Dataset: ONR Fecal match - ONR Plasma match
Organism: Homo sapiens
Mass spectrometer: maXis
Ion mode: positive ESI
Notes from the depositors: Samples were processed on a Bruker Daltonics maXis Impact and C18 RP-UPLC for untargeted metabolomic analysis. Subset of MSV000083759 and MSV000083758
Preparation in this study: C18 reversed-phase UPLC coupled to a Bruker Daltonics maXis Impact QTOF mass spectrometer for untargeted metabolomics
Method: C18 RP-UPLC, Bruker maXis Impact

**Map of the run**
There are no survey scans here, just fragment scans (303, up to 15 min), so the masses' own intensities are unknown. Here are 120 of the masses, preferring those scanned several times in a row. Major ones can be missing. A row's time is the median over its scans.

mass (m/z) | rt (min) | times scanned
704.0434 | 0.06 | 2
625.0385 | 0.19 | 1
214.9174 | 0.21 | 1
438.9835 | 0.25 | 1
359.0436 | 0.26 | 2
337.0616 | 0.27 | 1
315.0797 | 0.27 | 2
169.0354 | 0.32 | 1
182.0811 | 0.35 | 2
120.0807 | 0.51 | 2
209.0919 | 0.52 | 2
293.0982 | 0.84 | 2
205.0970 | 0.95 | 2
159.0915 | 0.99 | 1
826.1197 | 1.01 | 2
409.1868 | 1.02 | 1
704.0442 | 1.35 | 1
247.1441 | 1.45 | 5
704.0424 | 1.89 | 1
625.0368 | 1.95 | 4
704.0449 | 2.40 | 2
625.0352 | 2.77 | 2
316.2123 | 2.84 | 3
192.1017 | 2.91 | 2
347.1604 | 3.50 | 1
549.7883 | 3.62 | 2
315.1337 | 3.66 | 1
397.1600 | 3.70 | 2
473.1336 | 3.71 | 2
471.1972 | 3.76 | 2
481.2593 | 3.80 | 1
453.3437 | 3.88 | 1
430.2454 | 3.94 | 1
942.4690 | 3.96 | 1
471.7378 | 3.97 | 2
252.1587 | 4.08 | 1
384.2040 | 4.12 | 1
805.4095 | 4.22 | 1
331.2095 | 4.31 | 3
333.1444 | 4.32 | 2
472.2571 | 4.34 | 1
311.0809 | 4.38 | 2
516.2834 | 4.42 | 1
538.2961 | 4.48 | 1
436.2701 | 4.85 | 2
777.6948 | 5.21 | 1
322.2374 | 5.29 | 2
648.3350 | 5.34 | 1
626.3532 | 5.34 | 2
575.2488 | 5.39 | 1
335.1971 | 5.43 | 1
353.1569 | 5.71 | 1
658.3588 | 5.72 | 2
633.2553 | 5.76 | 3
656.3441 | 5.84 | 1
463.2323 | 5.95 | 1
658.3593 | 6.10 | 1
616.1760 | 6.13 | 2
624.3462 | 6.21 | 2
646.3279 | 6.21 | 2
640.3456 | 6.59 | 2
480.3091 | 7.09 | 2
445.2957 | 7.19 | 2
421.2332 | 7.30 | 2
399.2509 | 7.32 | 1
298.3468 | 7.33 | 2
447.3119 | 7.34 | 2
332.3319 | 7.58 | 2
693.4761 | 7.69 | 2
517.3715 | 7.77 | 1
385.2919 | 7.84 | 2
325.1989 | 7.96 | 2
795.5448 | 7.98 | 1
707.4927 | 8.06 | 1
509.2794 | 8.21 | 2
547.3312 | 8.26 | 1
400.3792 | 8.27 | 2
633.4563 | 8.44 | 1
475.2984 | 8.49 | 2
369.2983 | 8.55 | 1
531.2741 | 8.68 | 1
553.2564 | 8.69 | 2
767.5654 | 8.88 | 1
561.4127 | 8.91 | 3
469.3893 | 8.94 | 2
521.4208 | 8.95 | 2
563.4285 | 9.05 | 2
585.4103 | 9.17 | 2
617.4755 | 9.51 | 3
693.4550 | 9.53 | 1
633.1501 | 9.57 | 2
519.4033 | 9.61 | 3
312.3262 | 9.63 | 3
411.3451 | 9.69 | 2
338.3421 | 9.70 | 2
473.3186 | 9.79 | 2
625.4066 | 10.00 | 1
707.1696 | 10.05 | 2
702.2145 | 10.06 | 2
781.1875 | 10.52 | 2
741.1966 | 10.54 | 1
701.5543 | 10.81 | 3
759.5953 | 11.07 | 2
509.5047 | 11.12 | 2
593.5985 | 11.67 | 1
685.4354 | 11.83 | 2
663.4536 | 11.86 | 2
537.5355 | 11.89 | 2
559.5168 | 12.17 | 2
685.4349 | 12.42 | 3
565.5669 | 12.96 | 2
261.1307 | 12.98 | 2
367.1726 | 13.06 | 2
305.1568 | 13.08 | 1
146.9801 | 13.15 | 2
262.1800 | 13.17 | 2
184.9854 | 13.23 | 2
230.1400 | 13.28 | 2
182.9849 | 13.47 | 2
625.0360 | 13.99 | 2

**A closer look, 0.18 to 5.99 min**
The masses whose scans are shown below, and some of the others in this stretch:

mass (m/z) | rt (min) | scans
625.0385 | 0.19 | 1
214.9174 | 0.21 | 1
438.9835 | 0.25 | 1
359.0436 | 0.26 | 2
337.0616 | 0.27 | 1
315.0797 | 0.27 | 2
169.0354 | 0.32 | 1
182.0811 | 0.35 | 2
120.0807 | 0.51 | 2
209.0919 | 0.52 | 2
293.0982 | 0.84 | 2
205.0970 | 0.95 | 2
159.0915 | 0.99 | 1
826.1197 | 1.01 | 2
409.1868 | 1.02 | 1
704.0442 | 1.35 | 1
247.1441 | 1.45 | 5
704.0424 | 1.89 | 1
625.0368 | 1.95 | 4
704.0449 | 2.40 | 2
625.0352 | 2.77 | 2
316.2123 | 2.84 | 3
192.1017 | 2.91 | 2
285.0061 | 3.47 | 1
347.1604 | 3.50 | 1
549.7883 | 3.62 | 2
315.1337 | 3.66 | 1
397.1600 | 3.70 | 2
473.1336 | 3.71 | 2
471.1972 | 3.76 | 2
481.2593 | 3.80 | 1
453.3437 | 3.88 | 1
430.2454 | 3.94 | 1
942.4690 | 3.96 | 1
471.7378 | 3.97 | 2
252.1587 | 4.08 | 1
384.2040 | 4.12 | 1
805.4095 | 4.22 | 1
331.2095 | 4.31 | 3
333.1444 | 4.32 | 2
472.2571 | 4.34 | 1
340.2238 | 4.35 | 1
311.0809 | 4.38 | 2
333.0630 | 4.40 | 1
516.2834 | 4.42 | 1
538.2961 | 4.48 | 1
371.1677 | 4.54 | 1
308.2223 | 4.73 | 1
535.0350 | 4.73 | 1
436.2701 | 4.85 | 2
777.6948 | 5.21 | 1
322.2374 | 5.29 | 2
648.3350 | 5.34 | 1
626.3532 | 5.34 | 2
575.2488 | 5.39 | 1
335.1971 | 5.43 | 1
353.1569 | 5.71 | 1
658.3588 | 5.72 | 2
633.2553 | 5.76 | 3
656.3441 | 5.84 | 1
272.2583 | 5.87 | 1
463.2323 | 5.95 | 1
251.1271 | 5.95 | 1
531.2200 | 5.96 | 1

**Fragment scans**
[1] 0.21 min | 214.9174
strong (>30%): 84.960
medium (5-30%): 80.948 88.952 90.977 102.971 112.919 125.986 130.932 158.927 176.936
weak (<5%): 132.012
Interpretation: Likely inorganic or metal-containing ion. Estimated probability 0.80.

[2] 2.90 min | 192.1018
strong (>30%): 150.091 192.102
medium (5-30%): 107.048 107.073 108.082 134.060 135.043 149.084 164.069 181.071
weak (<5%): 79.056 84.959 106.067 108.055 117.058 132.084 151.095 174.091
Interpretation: Tentative composition C11H14NO2+. This spectrum alone may not be enough to confirm it. Estimated probability 0.84.
Fragment ions: m/z 107.048 C7H7O+ (loss of C4H7NO) | m/z 107.073 C7H9N+• | m/z 134.060 C8H8NO+ (loss of C3H6O) | m/z 135.043 C8H7O2+ (loss of C3H7N) | m/z 149.084 C9H11NO+• | m/z 150.091 C9H12NO+ (loss of C2H2O) | m/z 174.091 C11H12NO+ (loss of H2O) | m/z 192.102 C11H14NO2+ precursor

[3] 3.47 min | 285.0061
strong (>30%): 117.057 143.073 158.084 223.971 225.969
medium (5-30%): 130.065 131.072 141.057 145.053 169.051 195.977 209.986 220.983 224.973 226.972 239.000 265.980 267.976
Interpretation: Likely metal adduct ion. Estimated probability 0.60.

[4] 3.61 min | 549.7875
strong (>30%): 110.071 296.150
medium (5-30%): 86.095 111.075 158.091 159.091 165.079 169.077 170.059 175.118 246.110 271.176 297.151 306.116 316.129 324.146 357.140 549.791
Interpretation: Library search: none. No formula scored well. Small ions: 169.077 C11H9N2+, 159.091 C10H11N2+, 110.071 C5H8N3+. Possible markers: 159.091 (tryptophan immonium), 110.071 (histidine immonium).

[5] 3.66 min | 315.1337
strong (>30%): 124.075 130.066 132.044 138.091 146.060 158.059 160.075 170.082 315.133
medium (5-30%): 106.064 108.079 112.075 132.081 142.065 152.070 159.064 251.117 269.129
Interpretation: C17H19N2O4+; most likely C17H18N2O4 as [M+H]+. No structure assigned. Estimated probability 0.85.
Fragment ions: m/z 112.075 C6H10NO+ | m/z 124.075 C7H10NO+ | m/z 130.066 C9H8N+ | m/z 132.044 C8H6NO+ | m/z 132.081 C9H10N+ | m/z 138.091 C8H12NO+ | m/z 142.065 C10H8N+ | m/z 146.060 C9H8NO+ | m/z 152.070 C8H10NO2+ | m/z 158.059 C10H8NO+ | m/z 160.075 C10H10NO+ | m/z 170.082 C8H12NO3+ | m/z 251.117 C16H15N2O+ (loss of CH2O2 + H2O) | m/z 269.129 C16H17N2O2+ (loss of CH2O2) | m/z 315.133 C17H19N2O4+ precursor

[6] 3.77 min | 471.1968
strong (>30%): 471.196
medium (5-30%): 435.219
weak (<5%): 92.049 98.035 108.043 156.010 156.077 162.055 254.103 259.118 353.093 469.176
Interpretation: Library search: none. No formula scored well. Losses from the precursor: HCl to 435.219. Small ions: 156.077 C6H10N3O2+.

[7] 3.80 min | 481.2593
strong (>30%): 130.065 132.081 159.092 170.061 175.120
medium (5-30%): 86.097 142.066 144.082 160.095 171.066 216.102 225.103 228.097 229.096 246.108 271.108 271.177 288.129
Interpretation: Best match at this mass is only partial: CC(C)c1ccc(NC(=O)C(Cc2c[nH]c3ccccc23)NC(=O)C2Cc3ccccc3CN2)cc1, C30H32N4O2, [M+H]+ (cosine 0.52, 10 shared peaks). No formula scored well. Small ions: 159.092 C10H11N2+, 142.066 C10H8N+, 132.081 C9H10N+, 130.065 C9H8N+, 86.097 C5H12N+. Possible markers: 159.092 (tryptophan immonium), 130.065 (indole methylene).

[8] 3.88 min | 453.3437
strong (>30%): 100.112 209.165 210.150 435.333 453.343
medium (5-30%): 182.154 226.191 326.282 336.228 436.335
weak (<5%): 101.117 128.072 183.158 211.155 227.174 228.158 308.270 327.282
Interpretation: Composition C24H45N4O4+; not identified further. Estimated probability 1.00. Class: Lactams.
Fragment ions: m/z 100.112 C6H14N+ | m/z 182.154 C11H20NO+ | m/z 209.165 C12H21N2O+ | m/z 226.191 C12H24N3O+ | m/z 228.158 C12H22NO3+ | m/z 308.270 C18H34N3O+ | m/z 336.228 C18H30N3O3+ | m/z 435.333 C24H43N4O3+ (loss of H2O) | m/z 453.343 C24H45N4O4+ precursor

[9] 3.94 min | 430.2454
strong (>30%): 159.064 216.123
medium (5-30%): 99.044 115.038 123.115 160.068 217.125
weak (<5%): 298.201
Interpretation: [M+H]+ of C21H35NO8, probably COC(=O)CCC(=O)OCCN1C(C)(C)CC(OC(=O)CCC(=O)OC)CC1(C)C. Estimated probability 0.78. Class: Carboxylic acids and derivatives.
Candidates for C21H35NO8 [M+H]+, with the chance of each: COC(=O)CCC(=O)OCCN1C(C)(C)CC(OC(=O)CCC(=O)OC)CC1(C)C, p=0.78 | not listed, p=0.22
Fragment ions: m/z 99.044 C5H7O2+ | m/z 159.064 C7H11O4+ (*CCOC(=O)CCC(=O)OC) | m/z 216.123 C10H18NO4+ | m/z 298.201 C16H28NO4+

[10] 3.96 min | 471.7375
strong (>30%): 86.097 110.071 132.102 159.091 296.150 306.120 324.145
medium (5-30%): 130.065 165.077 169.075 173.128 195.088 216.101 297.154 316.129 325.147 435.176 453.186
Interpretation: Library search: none. No formula scored well. Small ions: 159.091 C10H11N2+, 130.065 C9H8N+, 110.071 C5H8N3+, 86.097 C5H12N+. Possible markers: 159.091 (tryptophan immonium), 110.071 (histidine immonium), 86.097 (leucine or isoleucine immonium).

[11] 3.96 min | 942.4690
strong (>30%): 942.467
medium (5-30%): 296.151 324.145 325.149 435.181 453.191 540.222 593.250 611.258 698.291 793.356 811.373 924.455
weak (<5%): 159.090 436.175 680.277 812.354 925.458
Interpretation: [M+H]+ of C43H63N11O13; probably CC(C)CC(NC(=O)C(CC(C)C)NC(=O)C(CO)NC(=O)C(C)NC(=O)C(CO)NC(=O)C(CCC(=O)O)NC(=O)C(Cc1c[nH]c2ccccc12)NC(=O)C(N)Cc1cnc[nH]1)C(=O)O or a near isomer. Estimated probability 0.73. Class: Polypeptides.
Fragment ions: m/z 296.151 C16H18N5O+ | m/z 812.354 C37H50N9O12+ | m/z 924.455 C43H62N11O12+ (loss of H2O) | m/z 942.467 C43H64N11O13+ precursor

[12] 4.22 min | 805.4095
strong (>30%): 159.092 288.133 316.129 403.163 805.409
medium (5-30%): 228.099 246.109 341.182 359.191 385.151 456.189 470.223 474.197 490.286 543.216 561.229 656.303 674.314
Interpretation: Tentatively CC(C)CC(NC(=O)C(C)NC(=O)C(CO)NC(=O)C(CC(C)C)NC(=O)C(Cc1c[nH]c2ccccc12)NC(=O)C(CCC(=O)O)NC(=O)C(N)CO)C(=O)O or a related isomer (C37H56N8O12, [M+H]+). Estimated probability 0.52. Class: Polypeptides.
Fragment ions: m/z 159.092 C10H11N2+ | m/z 288.133 C13H16N6O2+• | m/z 561.229 C25H33N6O9+ | m/z 656.303 C31H42N7O9+ | m/z 805.409 C37H57N8O12+ precursor

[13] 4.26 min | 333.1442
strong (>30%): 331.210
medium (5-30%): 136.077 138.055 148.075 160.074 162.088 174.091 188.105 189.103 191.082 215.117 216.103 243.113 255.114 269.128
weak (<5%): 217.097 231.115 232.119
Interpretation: Reads as calcium adduct ion (CaC11H25N4O5+). Estimated probability 0.53.

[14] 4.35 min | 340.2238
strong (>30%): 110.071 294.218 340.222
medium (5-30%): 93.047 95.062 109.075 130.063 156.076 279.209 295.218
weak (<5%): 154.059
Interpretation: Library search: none. Tentative formulas, best first: C17H30N3O4+, score 0.56. If right, neutral C17H29N3O4, [M+H]+. Under C17H30N3O4+: assigned product ions: 294.218 C16H28N3O2+, 156.076 C6H10N3O2+, 110.071 C5H8N3+, 109.075 C6H9N2+. Losses from the precursor: CH2O2 to 294.218.

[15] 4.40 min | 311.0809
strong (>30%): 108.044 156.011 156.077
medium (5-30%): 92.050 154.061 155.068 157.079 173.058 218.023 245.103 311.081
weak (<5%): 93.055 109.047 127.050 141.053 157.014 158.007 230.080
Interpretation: [M+H]+ of C12H14N4O4S, probably Sulfadimethoxine, COc1cc(NS(=O)(=O)c2ccc(N)cc2)nc(OC)n1. Estimated probability 0.79. Class: Benzene and substituted derivatives.
Candidates for C12H14N4O4S [M+H]+, with the chance of each: Sulfadimethoxine, COc1cc(NS(=O)(=O)c2ccc(N)cc2)nc(OC)n1, p=0.79 | sulphamoprine, COc1cc(OC)nc(NS(=O)(=O)c2ccc(N)cc2)n1, p=0.09 | Sulfadoxine, COc1ncnc(NS(=O)(=O)c2ccc(N)cc2)c1OC, p=0.05 | not listed, p=0.07
Fragment ions: m/z 92.050 C6H6N+ (*c1ccc(N)cc1) | m/z 108.044 C6H6NO+ | m/z 154.061 C6H8N3O2+ (*Nc1cc(OC)nc(OC)n1) | m/z 156.011 C6H6NO2S+ (*S(=O)(=O)c1ccc(N)cc1) | m/z 156.077 C6H10N3O2+ (*Nc1cc(OC)nc(OC)n1) | m/z 218.023 C6H8N3O4S+ (*S(=O)(=O)Nc1cc(OC)nc(OC)n1) | m/z 245.103 C12H13N4O2+ (loss of H2O2S) | m/z 311.081 C12H15N4O4S+ precursor

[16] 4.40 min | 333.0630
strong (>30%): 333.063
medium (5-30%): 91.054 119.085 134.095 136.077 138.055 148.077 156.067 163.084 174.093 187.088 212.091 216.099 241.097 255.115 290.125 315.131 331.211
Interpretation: Elutes with scan 15, and together they fit one molecule, C12H14N4O4S, as [M+H]+ there and [M+Na]+ here. That would make the ion C12H14N4NaO4S+.

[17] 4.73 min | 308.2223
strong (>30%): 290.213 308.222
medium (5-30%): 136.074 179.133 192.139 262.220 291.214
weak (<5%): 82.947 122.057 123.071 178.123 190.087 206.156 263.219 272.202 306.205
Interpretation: C18H30NO3+; most likely C18H29NO3 as [M+H]+. No structure assigned. A better scan would help confirm this. Estimated probability 0.89.
Candidates for C18H29NO3 [M+H]+, with the chance of each: 1-hydroxy-12-(5-hydroxy-6-methylpyridin-2-yl)dodecan-6-one, Cc1nc(CCCCCCC(=O)CCCCCO)ccc1O, p=0.05 | 12-(4-hydroxyanilino)dodecanoic acid, O=C(O)CCCCCCCCCCCNc1ccc(O)cc1, p=0.03 | O=C(O)CC1(CN2CC3(CCCCC3)CC2=O)CCCCC1, p=0.03 | not listed, p=0.89
Fragment ions: m/z 192.139 C12H18NO+ | m/z 272.202 C18H26NO+ (loss of 2 H2O) | m/z 290.213 C18H28NO2+ (loss of H2O) | m/z 308.222 C18H30NO3+ precursor

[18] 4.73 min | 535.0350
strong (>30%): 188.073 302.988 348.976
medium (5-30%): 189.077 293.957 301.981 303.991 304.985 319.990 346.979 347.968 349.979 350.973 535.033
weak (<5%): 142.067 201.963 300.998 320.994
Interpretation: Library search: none. Tentative formulas, best first: C14H21N2O16P2+, score 0.25.

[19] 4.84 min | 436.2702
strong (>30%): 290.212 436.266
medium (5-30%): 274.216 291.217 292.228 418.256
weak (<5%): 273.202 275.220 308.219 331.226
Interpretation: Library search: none. No formula scored well. Losses from the precursor: C6H10O4 to 290.212.

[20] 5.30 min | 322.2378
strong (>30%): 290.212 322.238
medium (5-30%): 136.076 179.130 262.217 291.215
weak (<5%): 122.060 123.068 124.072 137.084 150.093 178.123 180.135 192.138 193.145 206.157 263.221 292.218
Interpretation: Tentatively methyl 12-(5-hydroxy-6-methyl-2-pyridinyl)dodecanoate, COC(=O)CCCCCCCCCCCc1ccc(O)c(C)n1 or a related isomer (C19H31NO3, [M+H]+). Estimated probability 0.50.
Candidates for C19H31NO3 [M+H]+, with the chance of each: methyl 12-(5-hydroxy-6-methyl-2-pyridinyl)dodecanoate, COC(=O)CCCCCCCCCCCc1ccc(O)c(C)n1, p=0.27 | not listed, p=0.73
Fragment ions: m/z 122.060 C7H8NO+ | m/z 136.076 C8H10NO+ | m/z 179.130 C11H17NO+• | m/z 192.138 C12H18NO+ | m/z 262.217 C17H28NO+ (loss of C2H4O2) | m/z 290.212 C18H28NO2+ (loss of CH4O) | m/z 322.238 C19H32NO3+ precursor

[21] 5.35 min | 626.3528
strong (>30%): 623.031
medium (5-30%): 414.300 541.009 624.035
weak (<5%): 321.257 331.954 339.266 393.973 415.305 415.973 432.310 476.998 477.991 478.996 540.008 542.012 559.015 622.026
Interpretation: C32H52NO11+; most likely C32H51NO11 as [M+H]+. No structure assigned. Much of the strong signal is not assigned to this ion.

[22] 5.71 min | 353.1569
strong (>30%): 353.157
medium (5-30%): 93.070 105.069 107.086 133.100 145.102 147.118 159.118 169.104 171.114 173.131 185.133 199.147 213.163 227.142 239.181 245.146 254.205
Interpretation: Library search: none. No formula scored well. Small ions: 93.070 C7H9+.

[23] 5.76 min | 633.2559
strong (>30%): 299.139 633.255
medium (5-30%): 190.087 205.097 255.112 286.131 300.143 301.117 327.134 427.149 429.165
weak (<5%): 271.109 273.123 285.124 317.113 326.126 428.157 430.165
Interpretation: Tentative composition C33H37N4O9+. Estimated probability 0.66.
Fragment ions: m/z 205.097 C11H13N2O2+ | m/z 255.112 C15H15N2O2+ | m/z 285.124 C16H17N2O3+ | m/z 299.139 C17H19N2O3+ | m/z 301.117 C16H17N2O4+ | m/z 317.113 C16H17N2O5+ | m/z 327.134 C18H19N2O4+ | m/z 427.149 C22H23N2O7+ | m/z 429.165 C22H25N2O7+ | m/z 633.255 C33H37N4O9+ precursor

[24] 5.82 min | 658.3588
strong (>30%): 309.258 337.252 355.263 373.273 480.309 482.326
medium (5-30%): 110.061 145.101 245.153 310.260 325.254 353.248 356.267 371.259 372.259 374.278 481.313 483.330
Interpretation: C36H52NO10+; most likely C36H51NO10 as [M+H]+. No structure assigned. A better scan would help confirm this. Estimated probability 0.72.
Candidates for C36H51NO10 [M+H]+, with the chance of each: CC(CCC(=O)Nc1ccc(OC2OC(C(=O)O)C(O)C(O)C2O)cc1)C1CCC2C3CCC4CC(O)CCC4(C)C3CC(=O)C12C (in silico), p=0.12 | not listed, p=0.88
Fragment ions: m/z 110.061 C6H8NO+ | m/z 145.101 C11H13+ | m/z 245.153 C16H21O2+ | m/z 309.258 C23H33+ | m/z 325.254 C23H33O+ | m/z 337.252 C24H33O+ | m/z 353.248 C24H33O2+ | m/z 355.263 C24H35O2+ | m/z 371.259 C24H35O3+ | m/z 373.273 C24H37O3+ | m/z 480.309 C30H42NO4+ | m/z 482.326 C30H44NO4+

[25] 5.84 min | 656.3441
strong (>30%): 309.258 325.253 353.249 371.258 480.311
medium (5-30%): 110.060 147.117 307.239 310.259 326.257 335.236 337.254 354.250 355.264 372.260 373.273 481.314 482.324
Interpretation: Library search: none. No formula scored well. Losses from the precursor: C6H8O6 to 480.311. Small ions: 147.117 C11H15+, 110.060 C6H8NO+.

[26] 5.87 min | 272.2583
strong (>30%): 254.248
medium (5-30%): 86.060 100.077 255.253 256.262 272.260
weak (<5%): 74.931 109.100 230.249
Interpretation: C16H34NO2+; most likely C16H33NO2 as [M+H]+. No structure assigned. Estimated probability 0.80.
Candidates for C16H33NO2 [M+H]+, with the chance of each: CCCCCCCCCCCCN1CCOC(O)C1 (in silico), p=0.11 | not listed, p=0.89
Fragment ions: m/z 86.060 C4H8NO+ | m/z 100.077 C5H10NO+ | m/z 109.100 C8H13+ | m/z 254.248 C16H32NO+ (loss of H2O) | m/z 272.260 C16H34NO2+ precursor

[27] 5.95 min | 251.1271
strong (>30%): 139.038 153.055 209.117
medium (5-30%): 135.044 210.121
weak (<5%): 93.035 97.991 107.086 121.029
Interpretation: C14H19O4+; most likely C14H18O4 as [M+H]+. No structure assigned. Estimated probability 0.79.
Fragment ions: m/z 121.029 C7H5O2+ | m/z 135.044 C8H7O2+ | m/z 153.055 C8H9O3+ (loss of C6H10O) | m/z 209.117 C12H17O3+ (loss of C2H2O)

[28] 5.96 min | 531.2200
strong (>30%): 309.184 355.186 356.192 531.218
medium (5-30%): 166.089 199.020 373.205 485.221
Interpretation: C26H36NaO10+; most likely C26H36O10 as [M+Na]+. No structure assigned.

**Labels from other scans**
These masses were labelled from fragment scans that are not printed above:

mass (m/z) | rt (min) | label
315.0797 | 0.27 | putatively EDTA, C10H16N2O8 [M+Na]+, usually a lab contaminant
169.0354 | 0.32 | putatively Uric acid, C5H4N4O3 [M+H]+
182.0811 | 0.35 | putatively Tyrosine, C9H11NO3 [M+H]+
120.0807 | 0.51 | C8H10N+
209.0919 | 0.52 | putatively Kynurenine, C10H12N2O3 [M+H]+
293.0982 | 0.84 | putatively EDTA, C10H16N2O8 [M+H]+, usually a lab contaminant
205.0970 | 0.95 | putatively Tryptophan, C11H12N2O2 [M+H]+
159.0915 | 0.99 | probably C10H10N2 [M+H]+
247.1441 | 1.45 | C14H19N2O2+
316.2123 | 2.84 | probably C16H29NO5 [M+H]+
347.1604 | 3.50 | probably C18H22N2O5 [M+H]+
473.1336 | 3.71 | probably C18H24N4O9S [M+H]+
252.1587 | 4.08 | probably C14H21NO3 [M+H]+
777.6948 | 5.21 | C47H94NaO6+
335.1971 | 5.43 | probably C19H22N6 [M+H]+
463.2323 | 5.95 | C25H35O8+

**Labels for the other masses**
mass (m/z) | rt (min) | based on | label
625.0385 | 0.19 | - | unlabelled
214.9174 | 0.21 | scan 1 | probably an inorganic or metal-containing ion
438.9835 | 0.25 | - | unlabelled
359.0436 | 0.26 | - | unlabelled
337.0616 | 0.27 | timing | probably [M+2Na-H]+ of the molecule that gives 315.0797 (putatively EDTA), usually a lab contaminant
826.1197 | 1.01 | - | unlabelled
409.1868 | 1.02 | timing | probably [2M+H]+ of the molecule that gives 205.0970 (putatively Tryptophan)
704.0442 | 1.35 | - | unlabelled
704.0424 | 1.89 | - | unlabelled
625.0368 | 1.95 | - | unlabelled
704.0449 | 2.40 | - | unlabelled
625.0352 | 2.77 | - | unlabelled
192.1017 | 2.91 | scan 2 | tentatively C11H14NO2+
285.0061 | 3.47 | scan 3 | probably a metal adduct ion
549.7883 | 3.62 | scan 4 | unlabelled
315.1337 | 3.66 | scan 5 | probably C17H18N2O4 [M+H]+
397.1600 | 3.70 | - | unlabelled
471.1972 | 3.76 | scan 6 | unlabelled
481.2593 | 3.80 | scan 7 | unlabelled
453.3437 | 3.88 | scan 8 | C24H45N4O4+
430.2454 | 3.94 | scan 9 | likely COC(=O)CCC(=O)OCCN1C(C)(C)CC(OC(=O)CCC(=O)OC)CC1(C)C, C21H35NO8 [M+H]+, usually a lab contaminant
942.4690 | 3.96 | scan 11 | likely CC(C)CC(NC(=O)C(CC(C)C)NC(=O)C(CO)NC(=O)C(C)NC(=O)C(CO)NC(=O)C(CCC(=O)O)NC(=O)C(Cc1c[nH]c2ccccc12)NC(=O)C(N)Cc1cnc[nH]1)C(=O)O or an isomer, C43H63N11O13 [M+H]+
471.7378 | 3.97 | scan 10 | unlabelled
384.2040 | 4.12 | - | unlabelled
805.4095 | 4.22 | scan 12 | tentatively CC(C)CC(NC(=O)C(C)NC(=O)C(CO)NC(=O)C(CC(C)C)NC(=O)C(Cc1c[nH]c2ccccc12)NC(=O)C(CCC(=O)O)NC(=O)C(N)CO)C(=O)O or an isomer, C37H56N8O12 [M+H]+
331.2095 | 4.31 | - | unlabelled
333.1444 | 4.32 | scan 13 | probably a calcium adduct ion
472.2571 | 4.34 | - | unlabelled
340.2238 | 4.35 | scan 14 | unlabelled
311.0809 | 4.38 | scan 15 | likely Sulfadimethoxine, C12H14N4O4S [M+H]+, often an added standard
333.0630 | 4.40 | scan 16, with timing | probably [M+Na]+ of the molecule that gives 311.0809 (likely Sulfadimethoxine), often an added standard
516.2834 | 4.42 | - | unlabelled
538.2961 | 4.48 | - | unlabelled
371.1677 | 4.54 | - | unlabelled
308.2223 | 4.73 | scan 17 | probably C18H29NO3 [M+H]+
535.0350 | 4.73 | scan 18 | unlabelled
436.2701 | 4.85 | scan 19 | unlabelled
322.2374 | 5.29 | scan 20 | tentatively methyl 12-(5-hydroxy-6-methyl-2-pyridinyl)dodecanoate or an isomer, C19H31NO3 [M+H]+
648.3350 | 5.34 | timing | probably [M+Na]+ of the molecule that gives 626.3532 (C32H51NO11)
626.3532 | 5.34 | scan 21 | probably C32H51NO11 [M+H]+ (the spectrum may be mixed)
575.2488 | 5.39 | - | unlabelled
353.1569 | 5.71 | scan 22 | unlabelled
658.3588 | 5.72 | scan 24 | probably C36H51NO10 [M+H]+
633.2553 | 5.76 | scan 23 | tentatively C33H37N4O9+
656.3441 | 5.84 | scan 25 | unlabelled
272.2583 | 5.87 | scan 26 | probably C16H33NO2 [M+H]+
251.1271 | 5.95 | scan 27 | probably C14H18O4 [M+H]+
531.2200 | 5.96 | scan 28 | probably C26H36O10 [M+Na]+

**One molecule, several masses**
- At 0.27 min, 2 masses probably come from one molecule, putatively EDTA (C10H16N2O8), usually a lab contaminant: 315.0797 [M+Na]+ and 337.0616 [M+2Na-H]+.
- At 0.95 min, 2 masses probably come from one molecule, putatively Tryptophan (C11H12N2O2): 205.0970 [M+H]+ and 409.1868 [2M+H]+.
- At 4.38 min, 2 masses probably come from one molecule, likely Sulfadimethoxine (C12H14N4O4S), often an added standard: 311.0809 [M+H]+ and 333.0630 [M+Na]+.
- At 5.34 min, 2 masses probably come from one molecule, C32H51NO11: 626.3532 [M+H]+ and 648.3350 [M+Na]+.